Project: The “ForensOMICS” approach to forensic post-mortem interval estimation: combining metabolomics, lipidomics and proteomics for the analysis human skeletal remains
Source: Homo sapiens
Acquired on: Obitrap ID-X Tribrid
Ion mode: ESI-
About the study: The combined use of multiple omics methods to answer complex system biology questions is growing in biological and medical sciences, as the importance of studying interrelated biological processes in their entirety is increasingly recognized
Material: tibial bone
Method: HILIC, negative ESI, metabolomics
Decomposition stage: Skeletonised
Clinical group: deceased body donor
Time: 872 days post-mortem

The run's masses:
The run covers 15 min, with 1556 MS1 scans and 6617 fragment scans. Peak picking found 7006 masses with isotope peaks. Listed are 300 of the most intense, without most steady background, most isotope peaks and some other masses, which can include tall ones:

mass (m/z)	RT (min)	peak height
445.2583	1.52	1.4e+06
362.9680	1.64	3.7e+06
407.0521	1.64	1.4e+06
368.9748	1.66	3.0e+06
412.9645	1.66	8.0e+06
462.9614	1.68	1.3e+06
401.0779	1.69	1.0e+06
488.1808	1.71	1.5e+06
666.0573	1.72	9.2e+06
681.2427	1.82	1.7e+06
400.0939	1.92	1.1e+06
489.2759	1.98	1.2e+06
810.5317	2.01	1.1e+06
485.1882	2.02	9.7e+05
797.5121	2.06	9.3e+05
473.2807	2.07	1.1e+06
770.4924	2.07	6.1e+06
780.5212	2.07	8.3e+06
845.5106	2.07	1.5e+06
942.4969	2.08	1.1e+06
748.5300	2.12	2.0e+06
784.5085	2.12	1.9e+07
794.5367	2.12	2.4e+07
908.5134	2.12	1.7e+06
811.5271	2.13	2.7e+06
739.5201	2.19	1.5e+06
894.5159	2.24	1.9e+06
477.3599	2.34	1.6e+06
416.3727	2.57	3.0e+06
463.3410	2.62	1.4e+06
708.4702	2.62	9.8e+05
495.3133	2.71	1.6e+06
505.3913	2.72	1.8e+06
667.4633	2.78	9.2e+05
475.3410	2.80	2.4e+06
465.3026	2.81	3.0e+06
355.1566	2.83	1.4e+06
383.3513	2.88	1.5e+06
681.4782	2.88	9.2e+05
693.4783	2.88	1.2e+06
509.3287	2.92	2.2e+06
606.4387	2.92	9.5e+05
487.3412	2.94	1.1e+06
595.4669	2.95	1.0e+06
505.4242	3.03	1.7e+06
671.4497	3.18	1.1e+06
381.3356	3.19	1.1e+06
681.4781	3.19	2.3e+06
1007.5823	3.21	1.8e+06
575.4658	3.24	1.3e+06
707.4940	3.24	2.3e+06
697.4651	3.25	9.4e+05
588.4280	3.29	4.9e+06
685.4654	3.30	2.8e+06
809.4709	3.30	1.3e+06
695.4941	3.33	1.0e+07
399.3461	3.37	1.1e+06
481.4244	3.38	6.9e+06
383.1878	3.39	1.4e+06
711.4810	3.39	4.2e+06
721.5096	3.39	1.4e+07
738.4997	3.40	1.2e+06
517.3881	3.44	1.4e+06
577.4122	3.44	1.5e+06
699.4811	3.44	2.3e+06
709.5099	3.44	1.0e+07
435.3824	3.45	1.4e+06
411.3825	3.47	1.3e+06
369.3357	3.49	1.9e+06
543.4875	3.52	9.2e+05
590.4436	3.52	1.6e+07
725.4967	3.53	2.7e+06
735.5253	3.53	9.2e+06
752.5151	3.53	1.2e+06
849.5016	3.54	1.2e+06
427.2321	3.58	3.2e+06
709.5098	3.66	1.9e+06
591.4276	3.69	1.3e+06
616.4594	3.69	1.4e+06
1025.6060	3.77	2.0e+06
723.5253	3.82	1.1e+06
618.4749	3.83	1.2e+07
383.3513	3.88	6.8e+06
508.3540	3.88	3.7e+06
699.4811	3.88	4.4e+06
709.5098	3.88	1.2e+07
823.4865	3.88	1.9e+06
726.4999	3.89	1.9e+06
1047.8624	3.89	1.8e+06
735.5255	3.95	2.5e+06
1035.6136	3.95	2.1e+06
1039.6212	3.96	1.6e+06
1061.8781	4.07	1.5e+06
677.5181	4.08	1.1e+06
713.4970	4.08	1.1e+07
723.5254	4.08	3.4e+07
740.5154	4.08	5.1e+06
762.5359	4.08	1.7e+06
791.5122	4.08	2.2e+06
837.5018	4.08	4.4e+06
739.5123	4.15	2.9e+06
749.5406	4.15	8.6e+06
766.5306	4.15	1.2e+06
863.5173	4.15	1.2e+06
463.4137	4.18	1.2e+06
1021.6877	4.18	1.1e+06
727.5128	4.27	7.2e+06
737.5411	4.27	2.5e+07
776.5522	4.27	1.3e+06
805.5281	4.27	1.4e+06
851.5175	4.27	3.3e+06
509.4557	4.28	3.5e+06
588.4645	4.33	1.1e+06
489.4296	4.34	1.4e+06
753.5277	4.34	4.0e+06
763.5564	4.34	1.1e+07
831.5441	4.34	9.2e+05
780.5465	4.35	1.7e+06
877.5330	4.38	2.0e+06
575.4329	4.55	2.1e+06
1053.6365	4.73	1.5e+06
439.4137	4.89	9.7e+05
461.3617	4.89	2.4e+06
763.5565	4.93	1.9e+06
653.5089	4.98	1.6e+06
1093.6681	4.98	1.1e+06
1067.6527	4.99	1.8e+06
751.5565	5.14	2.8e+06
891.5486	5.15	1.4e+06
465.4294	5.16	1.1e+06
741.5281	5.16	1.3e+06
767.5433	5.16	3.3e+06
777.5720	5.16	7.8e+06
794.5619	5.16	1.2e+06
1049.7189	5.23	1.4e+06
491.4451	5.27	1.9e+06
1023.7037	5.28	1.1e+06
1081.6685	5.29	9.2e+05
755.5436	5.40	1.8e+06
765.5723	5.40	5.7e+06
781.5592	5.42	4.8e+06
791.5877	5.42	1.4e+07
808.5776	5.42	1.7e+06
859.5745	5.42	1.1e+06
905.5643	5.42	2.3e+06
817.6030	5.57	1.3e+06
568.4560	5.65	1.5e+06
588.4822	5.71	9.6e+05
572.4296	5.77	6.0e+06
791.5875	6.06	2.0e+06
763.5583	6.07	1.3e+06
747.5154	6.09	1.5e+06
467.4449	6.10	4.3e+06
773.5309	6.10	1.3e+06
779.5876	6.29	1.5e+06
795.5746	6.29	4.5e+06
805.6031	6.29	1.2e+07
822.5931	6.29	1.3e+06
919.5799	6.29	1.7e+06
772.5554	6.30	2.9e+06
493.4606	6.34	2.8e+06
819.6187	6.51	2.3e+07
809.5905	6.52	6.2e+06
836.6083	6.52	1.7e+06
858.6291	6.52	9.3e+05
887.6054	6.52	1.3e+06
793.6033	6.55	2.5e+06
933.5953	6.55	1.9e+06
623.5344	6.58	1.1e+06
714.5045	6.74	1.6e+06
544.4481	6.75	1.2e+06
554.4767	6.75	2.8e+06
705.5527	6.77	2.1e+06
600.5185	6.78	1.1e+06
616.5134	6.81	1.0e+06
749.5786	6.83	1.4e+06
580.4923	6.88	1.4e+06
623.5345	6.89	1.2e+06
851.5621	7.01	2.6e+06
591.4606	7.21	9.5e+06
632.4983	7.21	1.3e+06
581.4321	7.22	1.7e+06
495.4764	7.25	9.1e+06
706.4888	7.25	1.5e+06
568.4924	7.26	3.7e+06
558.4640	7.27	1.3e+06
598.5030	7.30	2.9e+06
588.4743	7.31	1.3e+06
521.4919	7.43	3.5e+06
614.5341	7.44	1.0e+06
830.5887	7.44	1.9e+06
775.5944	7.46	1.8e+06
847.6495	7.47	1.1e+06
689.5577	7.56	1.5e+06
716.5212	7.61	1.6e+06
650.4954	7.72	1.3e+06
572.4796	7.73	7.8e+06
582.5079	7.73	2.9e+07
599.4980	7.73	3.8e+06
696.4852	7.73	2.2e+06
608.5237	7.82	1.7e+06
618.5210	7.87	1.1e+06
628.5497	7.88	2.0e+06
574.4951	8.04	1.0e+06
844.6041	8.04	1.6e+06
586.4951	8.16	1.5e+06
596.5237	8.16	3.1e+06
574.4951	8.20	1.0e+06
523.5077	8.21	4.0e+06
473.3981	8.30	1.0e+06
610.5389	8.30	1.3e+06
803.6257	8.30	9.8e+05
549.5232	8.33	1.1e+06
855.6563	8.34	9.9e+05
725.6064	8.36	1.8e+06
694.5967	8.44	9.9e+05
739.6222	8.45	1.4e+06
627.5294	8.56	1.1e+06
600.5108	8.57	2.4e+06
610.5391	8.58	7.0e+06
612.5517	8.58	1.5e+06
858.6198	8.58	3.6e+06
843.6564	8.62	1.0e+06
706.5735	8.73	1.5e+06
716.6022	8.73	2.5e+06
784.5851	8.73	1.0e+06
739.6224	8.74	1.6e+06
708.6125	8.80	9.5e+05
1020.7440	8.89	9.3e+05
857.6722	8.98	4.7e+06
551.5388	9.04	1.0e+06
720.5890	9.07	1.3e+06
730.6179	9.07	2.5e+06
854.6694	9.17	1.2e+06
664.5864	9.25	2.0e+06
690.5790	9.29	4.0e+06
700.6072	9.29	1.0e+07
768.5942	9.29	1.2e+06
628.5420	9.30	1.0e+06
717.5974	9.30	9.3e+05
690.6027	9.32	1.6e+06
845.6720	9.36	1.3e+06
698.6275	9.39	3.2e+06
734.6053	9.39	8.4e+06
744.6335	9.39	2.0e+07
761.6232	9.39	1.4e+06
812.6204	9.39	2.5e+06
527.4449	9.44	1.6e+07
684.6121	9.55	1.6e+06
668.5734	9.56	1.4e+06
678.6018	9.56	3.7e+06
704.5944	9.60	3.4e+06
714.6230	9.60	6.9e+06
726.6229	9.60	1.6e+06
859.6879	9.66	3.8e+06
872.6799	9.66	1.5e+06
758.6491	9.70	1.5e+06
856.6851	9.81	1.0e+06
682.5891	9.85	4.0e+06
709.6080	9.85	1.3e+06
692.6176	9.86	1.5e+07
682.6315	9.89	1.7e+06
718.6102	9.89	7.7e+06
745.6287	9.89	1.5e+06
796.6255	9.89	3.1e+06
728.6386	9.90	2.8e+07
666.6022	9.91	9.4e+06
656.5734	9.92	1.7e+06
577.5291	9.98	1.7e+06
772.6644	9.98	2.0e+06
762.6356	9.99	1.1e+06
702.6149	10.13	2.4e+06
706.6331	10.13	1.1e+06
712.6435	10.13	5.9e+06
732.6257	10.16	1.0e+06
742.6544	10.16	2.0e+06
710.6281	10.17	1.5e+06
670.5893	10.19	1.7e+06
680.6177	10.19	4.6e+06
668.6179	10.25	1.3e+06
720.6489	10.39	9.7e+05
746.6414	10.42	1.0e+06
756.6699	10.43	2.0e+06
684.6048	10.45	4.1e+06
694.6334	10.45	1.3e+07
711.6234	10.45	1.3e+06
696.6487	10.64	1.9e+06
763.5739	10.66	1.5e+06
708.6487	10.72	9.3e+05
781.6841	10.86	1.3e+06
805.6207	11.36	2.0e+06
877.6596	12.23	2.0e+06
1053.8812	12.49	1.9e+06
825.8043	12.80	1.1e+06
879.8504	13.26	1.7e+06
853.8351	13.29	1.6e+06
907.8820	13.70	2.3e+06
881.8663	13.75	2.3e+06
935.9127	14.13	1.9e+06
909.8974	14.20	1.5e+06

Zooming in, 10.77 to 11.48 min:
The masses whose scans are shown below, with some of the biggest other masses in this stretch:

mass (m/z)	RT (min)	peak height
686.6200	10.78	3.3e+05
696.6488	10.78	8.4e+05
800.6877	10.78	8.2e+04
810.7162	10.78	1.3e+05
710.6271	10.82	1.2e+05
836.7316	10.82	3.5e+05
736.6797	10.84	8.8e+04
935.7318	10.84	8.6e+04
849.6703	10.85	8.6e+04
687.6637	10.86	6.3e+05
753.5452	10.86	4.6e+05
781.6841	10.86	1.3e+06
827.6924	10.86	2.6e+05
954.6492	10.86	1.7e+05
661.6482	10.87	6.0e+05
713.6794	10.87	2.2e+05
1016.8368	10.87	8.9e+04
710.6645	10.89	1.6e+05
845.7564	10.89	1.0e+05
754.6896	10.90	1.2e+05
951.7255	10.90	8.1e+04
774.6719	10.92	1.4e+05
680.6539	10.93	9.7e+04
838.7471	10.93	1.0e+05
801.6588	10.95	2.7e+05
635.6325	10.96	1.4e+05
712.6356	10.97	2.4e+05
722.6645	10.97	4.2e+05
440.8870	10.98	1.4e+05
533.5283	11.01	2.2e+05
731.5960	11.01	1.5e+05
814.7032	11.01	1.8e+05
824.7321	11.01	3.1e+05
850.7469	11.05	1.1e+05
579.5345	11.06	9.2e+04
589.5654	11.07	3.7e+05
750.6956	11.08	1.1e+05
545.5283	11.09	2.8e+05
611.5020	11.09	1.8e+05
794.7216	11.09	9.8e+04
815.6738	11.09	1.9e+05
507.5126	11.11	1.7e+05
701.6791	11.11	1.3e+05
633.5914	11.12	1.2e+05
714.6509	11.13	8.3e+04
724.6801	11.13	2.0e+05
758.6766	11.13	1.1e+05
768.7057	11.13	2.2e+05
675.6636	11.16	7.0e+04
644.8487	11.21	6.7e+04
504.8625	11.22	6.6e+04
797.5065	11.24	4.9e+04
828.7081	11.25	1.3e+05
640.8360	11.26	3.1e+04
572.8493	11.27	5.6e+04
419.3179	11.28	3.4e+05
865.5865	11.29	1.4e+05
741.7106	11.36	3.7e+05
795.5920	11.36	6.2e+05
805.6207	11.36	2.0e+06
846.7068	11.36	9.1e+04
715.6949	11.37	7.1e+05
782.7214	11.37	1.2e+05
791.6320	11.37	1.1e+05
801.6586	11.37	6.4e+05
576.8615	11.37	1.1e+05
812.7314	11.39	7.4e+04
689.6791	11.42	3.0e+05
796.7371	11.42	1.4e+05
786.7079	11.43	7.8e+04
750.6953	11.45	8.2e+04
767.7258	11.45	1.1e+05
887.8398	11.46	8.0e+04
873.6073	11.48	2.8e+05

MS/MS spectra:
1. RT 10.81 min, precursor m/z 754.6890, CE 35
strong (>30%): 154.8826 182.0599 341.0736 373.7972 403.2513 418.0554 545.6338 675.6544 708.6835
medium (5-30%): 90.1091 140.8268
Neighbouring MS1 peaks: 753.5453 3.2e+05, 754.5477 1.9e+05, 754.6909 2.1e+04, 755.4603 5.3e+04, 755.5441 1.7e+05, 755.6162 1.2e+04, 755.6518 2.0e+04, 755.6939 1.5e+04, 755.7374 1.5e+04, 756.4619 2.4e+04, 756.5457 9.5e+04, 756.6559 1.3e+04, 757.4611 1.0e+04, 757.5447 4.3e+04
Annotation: Ion formula probably C46H92NO6-. This scan alone may not settle the call. The spectrum may be mixed.

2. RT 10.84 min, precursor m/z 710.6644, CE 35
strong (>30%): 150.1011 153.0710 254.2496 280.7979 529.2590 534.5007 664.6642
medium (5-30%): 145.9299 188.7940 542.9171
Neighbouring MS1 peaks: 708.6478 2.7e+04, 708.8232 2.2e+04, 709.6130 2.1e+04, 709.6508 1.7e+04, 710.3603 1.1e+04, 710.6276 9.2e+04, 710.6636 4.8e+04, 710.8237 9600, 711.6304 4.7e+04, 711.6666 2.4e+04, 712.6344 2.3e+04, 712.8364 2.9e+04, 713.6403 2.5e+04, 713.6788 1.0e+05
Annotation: Ion formula probably C44H88NO5-. The spectrum may be mixed.

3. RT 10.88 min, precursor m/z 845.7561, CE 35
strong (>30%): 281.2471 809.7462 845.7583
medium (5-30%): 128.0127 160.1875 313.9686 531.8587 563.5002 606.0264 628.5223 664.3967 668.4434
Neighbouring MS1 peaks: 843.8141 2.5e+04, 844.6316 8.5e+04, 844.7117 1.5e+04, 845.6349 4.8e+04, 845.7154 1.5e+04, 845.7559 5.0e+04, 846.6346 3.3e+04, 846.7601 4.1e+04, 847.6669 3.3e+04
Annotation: Ion formula probably C54H101O6-. This scan alone may not settle the call. The spectrum may be mixed.

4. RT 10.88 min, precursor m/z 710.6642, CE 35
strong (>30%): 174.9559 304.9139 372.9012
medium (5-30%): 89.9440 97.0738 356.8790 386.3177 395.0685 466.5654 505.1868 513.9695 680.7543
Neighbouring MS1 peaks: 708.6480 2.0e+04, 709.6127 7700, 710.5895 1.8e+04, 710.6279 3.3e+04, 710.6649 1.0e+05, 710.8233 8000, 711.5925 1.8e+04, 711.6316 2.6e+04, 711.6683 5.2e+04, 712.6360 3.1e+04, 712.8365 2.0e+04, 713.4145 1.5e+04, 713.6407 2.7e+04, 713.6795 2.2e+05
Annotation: Ion formula probably C44H88NO5-. Much of the strong signal is not assigned to this ion.

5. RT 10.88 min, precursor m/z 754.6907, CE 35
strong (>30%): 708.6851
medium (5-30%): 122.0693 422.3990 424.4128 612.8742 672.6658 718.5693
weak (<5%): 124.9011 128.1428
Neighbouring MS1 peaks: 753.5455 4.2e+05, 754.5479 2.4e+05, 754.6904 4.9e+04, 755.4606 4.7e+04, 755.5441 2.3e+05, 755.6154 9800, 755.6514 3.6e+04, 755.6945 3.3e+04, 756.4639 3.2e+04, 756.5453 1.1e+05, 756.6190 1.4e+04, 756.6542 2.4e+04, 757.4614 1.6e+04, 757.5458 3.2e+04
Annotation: The ion is C46H92NO6-.
Assigned peaks:
m/z 422.3990 C27H52NO2-
m/z 424.4128 C27H54NO2-
m/z 708.6851 C45H90NO4- (loss of CH2O2)

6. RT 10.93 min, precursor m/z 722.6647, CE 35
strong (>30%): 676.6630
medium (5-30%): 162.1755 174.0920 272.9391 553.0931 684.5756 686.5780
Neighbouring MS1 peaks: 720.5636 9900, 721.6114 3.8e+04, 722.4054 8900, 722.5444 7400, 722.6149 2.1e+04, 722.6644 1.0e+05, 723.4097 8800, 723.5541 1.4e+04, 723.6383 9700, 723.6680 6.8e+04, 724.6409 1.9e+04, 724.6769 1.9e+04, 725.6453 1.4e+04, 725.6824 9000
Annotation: Ion formula probably C45H88NO5-.

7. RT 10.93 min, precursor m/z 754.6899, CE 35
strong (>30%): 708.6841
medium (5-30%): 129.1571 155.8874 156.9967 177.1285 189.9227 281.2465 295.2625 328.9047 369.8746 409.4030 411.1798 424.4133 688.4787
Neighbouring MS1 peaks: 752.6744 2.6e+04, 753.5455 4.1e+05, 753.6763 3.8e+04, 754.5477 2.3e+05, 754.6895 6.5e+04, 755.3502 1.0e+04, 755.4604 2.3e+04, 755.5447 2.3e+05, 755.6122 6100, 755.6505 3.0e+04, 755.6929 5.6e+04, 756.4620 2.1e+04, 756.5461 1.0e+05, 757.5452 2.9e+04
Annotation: The ion is C46H92NO6-. Class: Sphingolipids.
Assigned peaks:
m/z 177.1285 C12H17O-
m/z 281.2465 C18H33O2-
m/z 295.2625 C19H35O2-
m/z 409.4030 C27H53O2-
m/z 424.4133 C27H54NO2-
m/z 708.6841 C45H90NO4- (loss of CH2O2)

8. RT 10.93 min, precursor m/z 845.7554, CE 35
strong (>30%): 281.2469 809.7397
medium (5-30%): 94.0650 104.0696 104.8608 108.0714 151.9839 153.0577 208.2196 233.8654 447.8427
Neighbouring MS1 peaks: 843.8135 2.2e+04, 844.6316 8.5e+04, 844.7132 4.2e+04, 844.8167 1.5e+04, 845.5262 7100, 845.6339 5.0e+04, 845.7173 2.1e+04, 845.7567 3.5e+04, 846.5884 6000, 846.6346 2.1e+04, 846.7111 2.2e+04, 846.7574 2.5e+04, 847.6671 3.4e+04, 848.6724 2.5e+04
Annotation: Ion formula probably C54H101O6-. This scan alone may not settle the call. The spectrum may be mixed.

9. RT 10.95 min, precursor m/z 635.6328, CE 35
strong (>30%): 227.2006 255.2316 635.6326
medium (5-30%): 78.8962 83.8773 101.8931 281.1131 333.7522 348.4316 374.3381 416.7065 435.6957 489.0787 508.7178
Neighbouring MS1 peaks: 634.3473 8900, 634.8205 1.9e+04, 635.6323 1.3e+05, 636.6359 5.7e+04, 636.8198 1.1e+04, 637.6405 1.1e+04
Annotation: Candidate ion formulas, none certain: C42H83O3- 0.33.

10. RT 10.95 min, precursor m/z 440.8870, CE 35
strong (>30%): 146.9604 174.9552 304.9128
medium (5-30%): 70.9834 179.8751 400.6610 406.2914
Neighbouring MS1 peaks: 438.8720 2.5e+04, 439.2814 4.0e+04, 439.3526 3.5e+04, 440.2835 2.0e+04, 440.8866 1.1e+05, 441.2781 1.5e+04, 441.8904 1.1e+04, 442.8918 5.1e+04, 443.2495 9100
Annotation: Reads as inorganic or metal-containing ion. This scan alone may not settle the call.

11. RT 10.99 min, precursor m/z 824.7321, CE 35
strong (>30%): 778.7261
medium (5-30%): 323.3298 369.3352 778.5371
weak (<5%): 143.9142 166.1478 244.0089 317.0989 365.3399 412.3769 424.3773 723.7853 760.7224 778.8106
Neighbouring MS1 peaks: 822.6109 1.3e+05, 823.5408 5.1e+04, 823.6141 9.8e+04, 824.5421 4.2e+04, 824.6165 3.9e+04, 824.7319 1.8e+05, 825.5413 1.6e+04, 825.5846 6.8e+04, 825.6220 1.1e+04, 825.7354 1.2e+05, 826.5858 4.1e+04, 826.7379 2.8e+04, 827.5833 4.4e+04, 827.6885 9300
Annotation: The ion is C50H98NO7-. Class: Sphingolipids.
Assigned peaks:
m/z 323.3298 C22H43O-
m/z 369.3352 C23H45O3-
m/z 778.7261 C49H96NO5- (loss of CH2O2)

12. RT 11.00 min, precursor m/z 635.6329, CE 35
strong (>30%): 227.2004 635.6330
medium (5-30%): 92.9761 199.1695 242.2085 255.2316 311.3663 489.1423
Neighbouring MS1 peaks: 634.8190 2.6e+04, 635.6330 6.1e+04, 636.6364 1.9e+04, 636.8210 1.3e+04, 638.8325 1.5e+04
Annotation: Best formula C42H84O3 as [M-H]-; not identified further.
Assigned peaks:
m/z 199.1695 C12H23O2-
m/z 227.2004 C14H27O2-
m/z 255.2316 C16H31O2-
m/z 311.3663 C22H47-
m/z 635.6330 C42H83O3- (precursor)

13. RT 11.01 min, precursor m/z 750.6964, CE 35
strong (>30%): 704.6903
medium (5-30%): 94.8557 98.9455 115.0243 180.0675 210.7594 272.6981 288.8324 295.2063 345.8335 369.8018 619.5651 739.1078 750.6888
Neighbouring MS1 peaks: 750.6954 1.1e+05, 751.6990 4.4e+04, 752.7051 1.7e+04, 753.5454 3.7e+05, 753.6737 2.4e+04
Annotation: Ion formula probably C47H92NO5-. This scan alone may not settle the call.

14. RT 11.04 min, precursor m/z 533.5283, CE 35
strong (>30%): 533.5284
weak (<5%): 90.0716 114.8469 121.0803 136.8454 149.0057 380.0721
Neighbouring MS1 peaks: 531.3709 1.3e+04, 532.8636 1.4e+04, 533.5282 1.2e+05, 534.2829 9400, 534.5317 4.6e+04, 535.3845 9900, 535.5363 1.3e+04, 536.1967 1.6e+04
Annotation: Ion formula probably C36H69O2-. This ion alone may not settle the call.

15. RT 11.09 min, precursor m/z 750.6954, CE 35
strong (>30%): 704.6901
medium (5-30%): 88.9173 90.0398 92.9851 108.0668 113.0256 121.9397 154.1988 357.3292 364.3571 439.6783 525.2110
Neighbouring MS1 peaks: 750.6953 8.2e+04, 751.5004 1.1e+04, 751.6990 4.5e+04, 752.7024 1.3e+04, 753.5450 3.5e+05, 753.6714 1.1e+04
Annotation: The ion is C47H92NO5-. Class: Sphingolipids.
Assigned peaks:
m/z 108.0668 C3H10NO3-
m/z 364.3571 C24H46NO-
m/z 704.6901 C46H90NO3- (loss of CH2O2)

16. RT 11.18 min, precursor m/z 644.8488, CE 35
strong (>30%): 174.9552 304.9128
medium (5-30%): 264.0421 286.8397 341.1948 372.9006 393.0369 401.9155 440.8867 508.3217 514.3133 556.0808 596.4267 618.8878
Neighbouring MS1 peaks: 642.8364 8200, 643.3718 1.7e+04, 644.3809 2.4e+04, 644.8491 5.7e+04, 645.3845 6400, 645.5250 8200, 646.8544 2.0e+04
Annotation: Reads as inorganic or metal-containing ion.

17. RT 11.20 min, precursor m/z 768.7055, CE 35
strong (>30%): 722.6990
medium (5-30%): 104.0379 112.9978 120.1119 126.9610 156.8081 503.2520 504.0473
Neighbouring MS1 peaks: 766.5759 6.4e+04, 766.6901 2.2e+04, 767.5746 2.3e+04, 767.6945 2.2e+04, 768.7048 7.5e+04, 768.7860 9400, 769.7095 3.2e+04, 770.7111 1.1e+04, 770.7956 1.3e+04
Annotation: The ion is C47H94NO6-.
Assigned peaks:
m/z 722.6990 C46H92NO4- (loss of CH2O2)

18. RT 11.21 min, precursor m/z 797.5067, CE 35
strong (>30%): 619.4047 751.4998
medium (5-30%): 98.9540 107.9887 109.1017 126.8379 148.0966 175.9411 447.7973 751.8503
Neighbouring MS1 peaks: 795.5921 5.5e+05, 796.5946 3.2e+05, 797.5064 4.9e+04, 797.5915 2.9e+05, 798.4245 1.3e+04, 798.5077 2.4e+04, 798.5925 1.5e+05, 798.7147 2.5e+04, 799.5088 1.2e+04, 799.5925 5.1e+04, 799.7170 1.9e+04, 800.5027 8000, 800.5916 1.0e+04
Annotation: Losses from the precursor: CH2O2 to 751.4998. The spectrum may be mixed.

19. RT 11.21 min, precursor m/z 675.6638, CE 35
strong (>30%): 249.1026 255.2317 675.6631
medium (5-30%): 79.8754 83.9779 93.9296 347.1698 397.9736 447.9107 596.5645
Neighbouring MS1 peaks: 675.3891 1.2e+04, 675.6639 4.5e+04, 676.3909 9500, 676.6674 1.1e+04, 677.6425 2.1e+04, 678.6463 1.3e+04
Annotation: Reads as inorganic or metal-containing ion.

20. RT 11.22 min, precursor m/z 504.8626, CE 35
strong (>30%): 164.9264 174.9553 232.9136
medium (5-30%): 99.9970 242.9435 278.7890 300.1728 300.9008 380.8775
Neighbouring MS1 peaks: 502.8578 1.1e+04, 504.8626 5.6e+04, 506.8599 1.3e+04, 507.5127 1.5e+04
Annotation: Reads as inorganic or metal-containing ion.

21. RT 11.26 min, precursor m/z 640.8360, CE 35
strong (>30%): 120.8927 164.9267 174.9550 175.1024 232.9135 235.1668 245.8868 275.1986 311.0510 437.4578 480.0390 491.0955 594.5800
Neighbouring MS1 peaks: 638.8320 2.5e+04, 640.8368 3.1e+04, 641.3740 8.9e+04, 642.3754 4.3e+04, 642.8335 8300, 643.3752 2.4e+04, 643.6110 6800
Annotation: Reads as inorganic or metal-containing ion. This scan alone may not settle the call. The spectrum may be mixed.

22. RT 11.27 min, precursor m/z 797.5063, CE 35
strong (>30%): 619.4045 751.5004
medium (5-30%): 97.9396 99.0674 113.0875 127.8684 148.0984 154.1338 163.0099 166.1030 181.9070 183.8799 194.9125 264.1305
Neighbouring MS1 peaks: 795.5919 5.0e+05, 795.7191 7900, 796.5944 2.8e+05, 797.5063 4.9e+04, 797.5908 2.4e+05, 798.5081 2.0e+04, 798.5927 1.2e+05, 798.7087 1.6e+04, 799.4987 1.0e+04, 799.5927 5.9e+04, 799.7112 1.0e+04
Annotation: Losses from the precursor: CH2O2 to 751.5004. The spectrum may be mixed.

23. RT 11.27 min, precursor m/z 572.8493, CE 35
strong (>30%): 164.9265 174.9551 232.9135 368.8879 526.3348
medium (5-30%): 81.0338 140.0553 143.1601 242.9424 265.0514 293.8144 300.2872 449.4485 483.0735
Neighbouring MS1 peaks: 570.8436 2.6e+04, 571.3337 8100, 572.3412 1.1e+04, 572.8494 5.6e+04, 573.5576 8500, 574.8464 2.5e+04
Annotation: Reads as inorganic or metal-containing ion. This scan alone may not settle the call.

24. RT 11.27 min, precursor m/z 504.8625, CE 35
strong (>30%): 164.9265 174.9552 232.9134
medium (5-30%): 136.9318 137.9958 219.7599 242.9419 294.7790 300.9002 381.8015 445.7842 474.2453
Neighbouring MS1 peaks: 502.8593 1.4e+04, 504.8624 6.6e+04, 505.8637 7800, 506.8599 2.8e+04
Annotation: Reads as inorganic or metal-containing ion.

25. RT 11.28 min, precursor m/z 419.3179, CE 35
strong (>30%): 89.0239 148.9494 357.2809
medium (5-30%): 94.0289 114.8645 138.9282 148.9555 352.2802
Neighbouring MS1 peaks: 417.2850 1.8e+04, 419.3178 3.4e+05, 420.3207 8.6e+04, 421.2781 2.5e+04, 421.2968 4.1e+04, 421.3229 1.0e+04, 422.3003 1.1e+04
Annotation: Unassigned.

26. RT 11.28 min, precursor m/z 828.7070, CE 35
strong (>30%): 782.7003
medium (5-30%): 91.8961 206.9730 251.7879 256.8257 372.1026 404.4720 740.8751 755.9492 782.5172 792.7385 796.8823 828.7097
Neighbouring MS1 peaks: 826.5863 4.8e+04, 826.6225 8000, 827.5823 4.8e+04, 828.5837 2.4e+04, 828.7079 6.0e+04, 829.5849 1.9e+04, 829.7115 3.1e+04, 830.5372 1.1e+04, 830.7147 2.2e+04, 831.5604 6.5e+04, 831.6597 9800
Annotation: Ion formula probably C52H94NO6-. This scan alone may not settle the call.

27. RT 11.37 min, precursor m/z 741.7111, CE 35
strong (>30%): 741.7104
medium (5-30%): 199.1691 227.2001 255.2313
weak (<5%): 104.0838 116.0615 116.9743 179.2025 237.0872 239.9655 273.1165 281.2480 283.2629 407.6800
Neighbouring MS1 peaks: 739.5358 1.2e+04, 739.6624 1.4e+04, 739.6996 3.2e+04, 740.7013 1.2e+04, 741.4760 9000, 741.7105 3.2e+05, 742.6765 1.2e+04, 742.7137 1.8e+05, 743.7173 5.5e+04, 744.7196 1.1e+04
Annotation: Candidate ion formulas, none certain: C50H93O3- 0.89. The first would be C50H94O3 as [M-H]-. If C50H93O3-: peaks explained: 283.2629 C18H35O2-, 281.2480 C18H33O2-, 255.2313 C16H31O2-, 227.2001 C14H27O2-, 199.1691 C12H23O2-.

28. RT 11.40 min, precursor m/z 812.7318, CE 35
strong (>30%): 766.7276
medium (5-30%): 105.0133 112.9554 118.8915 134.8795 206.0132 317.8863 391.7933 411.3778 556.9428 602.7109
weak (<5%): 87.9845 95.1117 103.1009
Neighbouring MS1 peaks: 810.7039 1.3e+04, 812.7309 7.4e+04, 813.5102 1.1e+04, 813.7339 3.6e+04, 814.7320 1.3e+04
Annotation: Ion formula probably C49H98NO7-.
Assigned peaks:
m/z 766.7276 C48H96NO5- (loss of CH2O2)

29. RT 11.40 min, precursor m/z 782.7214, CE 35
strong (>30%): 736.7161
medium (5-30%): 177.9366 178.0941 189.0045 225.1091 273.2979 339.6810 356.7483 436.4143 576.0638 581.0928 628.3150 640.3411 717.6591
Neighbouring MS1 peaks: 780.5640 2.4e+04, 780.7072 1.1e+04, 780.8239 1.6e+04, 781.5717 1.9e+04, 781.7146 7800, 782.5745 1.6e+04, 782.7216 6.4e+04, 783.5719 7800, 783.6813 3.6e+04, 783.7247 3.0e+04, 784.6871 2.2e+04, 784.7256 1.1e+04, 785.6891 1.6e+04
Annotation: The ion is C48H96NO6-. Class: Sphingolipids.
Assigned peaks:
m/z 436.4143 C28H54NO2-
m/z 736.7161 C47H94NO4- (loss of CH2O2)

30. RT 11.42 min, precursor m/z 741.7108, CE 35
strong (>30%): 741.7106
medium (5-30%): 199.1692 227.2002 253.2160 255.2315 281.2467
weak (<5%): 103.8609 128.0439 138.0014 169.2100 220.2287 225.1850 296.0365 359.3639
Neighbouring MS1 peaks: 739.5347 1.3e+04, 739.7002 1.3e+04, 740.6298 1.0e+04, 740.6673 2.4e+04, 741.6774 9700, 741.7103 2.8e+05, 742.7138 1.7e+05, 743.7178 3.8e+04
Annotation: Ion C50H93O3-; neutral C50H94O3, RDBE 4; structure open.
Assigned peaks:
m/z 199.1692 C12H23O2-
m/z 225.1850 C14H25O2-
m/z 227.2002 C14H27O2-
m/z 253.2160 C16H29O2-
m/z 255.2315 C16H31O2-
m/z 281.2467 C18H33O2-
m/z 741.7106 C50H93O3- (precursor)

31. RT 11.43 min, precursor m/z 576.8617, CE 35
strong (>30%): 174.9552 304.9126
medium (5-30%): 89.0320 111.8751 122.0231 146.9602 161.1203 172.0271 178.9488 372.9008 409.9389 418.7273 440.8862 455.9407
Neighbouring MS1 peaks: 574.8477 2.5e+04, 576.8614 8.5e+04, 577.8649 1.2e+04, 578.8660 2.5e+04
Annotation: Reads as inorganic or metal-containing ion.

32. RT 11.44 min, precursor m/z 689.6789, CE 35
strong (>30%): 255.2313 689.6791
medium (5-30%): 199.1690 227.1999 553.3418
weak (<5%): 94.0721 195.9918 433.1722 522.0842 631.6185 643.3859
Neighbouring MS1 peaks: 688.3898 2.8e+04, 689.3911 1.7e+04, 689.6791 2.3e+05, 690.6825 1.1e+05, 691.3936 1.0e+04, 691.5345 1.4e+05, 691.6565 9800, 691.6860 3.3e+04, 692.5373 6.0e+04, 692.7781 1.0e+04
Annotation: Ion formula probably C46H89O3-.
Assigned peaks:
m/z 199.1690 C12H23O2-
m/z 227.1999 C14H27O2-
m/z 255.2313 C16H31O2-
m/z 689.6791 C46H89O3- (precursor)
Candidates for C46H90O3 [M-H]-, with the chance of each:
32-hydroxydotriacontyl (Z)-tetradec-9-enoate, CCCCC=CCCCCCCCC(=O)OCCCCCCCCCCCCCCCCCCCCCCCCCCCCCCCCO, p=6%
[(Z,12R)-12-hydroxyoctadec-9-enyl] octacosanoate, CCCCCCCCCCCCCCCCCCCCCCCCCCCC(=O)OCCCCCCCCC=CCC(O)CCCCCC, p=4%
not listed, p=90%

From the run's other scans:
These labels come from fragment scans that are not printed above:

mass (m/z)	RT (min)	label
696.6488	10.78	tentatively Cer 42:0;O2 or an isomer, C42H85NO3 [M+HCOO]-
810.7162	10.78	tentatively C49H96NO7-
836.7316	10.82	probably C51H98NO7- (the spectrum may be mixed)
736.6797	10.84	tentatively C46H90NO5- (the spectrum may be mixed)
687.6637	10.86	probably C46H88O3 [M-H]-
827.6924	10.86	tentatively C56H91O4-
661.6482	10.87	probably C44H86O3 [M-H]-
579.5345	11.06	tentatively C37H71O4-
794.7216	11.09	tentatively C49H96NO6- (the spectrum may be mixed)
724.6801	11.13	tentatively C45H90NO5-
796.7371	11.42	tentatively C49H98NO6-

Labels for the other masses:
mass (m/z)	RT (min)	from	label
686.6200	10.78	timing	probably [M+Cl]- of the molecule that gives 696.6488 (tentatively Cer 42:0;O2 or an isomer)
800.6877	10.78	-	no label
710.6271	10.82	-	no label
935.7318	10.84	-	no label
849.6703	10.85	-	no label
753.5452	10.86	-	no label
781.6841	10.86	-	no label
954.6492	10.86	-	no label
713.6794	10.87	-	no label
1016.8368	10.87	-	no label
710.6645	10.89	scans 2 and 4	tentatively C44H88NO5- (the spectrum may be mixed)
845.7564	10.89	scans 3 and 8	tentatively C54H101O6- (the spectrum may be mixed)
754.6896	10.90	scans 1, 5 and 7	tentatively C46H92NO6- (the spectrum may be mixed)
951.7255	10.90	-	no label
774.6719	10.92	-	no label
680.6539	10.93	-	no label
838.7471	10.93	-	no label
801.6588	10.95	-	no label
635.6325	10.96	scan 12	probably C42H84O3 [M-H]-
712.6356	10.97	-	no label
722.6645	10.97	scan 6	tentatively C45H88NO5-
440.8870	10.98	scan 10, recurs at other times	probably an inorganic or metal-containing ion (perhaps background, or a peak's tail)
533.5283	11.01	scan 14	tentatively C36H69O2-
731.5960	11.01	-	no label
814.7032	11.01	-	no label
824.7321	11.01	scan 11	C50H98NO7-
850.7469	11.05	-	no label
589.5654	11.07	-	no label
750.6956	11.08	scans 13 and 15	tentatively C47H92NO5-
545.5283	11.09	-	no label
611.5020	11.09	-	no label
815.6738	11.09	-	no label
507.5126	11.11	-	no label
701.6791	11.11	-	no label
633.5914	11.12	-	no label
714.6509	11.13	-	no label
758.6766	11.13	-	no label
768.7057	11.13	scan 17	C47H94NO6-
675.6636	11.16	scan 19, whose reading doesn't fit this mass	no label
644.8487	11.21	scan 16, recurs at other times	probably an inorganic or metal-containing ion (perhaps background, or a peak's tail)
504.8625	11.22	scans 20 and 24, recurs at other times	probably an inorganic or metal-containing ion (perhaps background, or a peak's tail)
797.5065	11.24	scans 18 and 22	no label
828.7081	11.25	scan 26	tentatively C52H94NO6-
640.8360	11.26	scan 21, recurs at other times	probably an inorganic or metal-containing ion (perhaps background, or a peak's tail)
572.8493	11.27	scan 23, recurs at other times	probably an inorganic or metal-containing ion (perhaps background, or a peak's tail)
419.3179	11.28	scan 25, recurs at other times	no label (perhaps background, or a peak's tail)
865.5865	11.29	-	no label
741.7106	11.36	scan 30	C50H93O3-
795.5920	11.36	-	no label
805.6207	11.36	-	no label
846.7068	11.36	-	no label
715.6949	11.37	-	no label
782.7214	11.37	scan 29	C48H96NO6-
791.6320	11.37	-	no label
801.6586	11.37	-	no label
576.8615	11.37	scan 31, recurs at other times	probably an inorganic or metal-containing ion (perhaps background, or a peak's tail)
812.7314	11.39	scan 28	tentatively C49H98NO7-
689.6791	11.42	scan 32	tentatively C46H89O3-
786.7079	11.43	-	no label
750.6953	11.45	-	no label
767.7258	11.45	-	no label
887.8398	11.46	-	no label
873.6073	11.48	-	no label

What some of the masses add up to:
- At 10.78 min, 2 masses probably come from one molecule, tentatively Cer 42:0;O2 or an isomer (C42H85NO3): 696.6488 [M+HCOO]- and 686.6200 [M+Cl]-.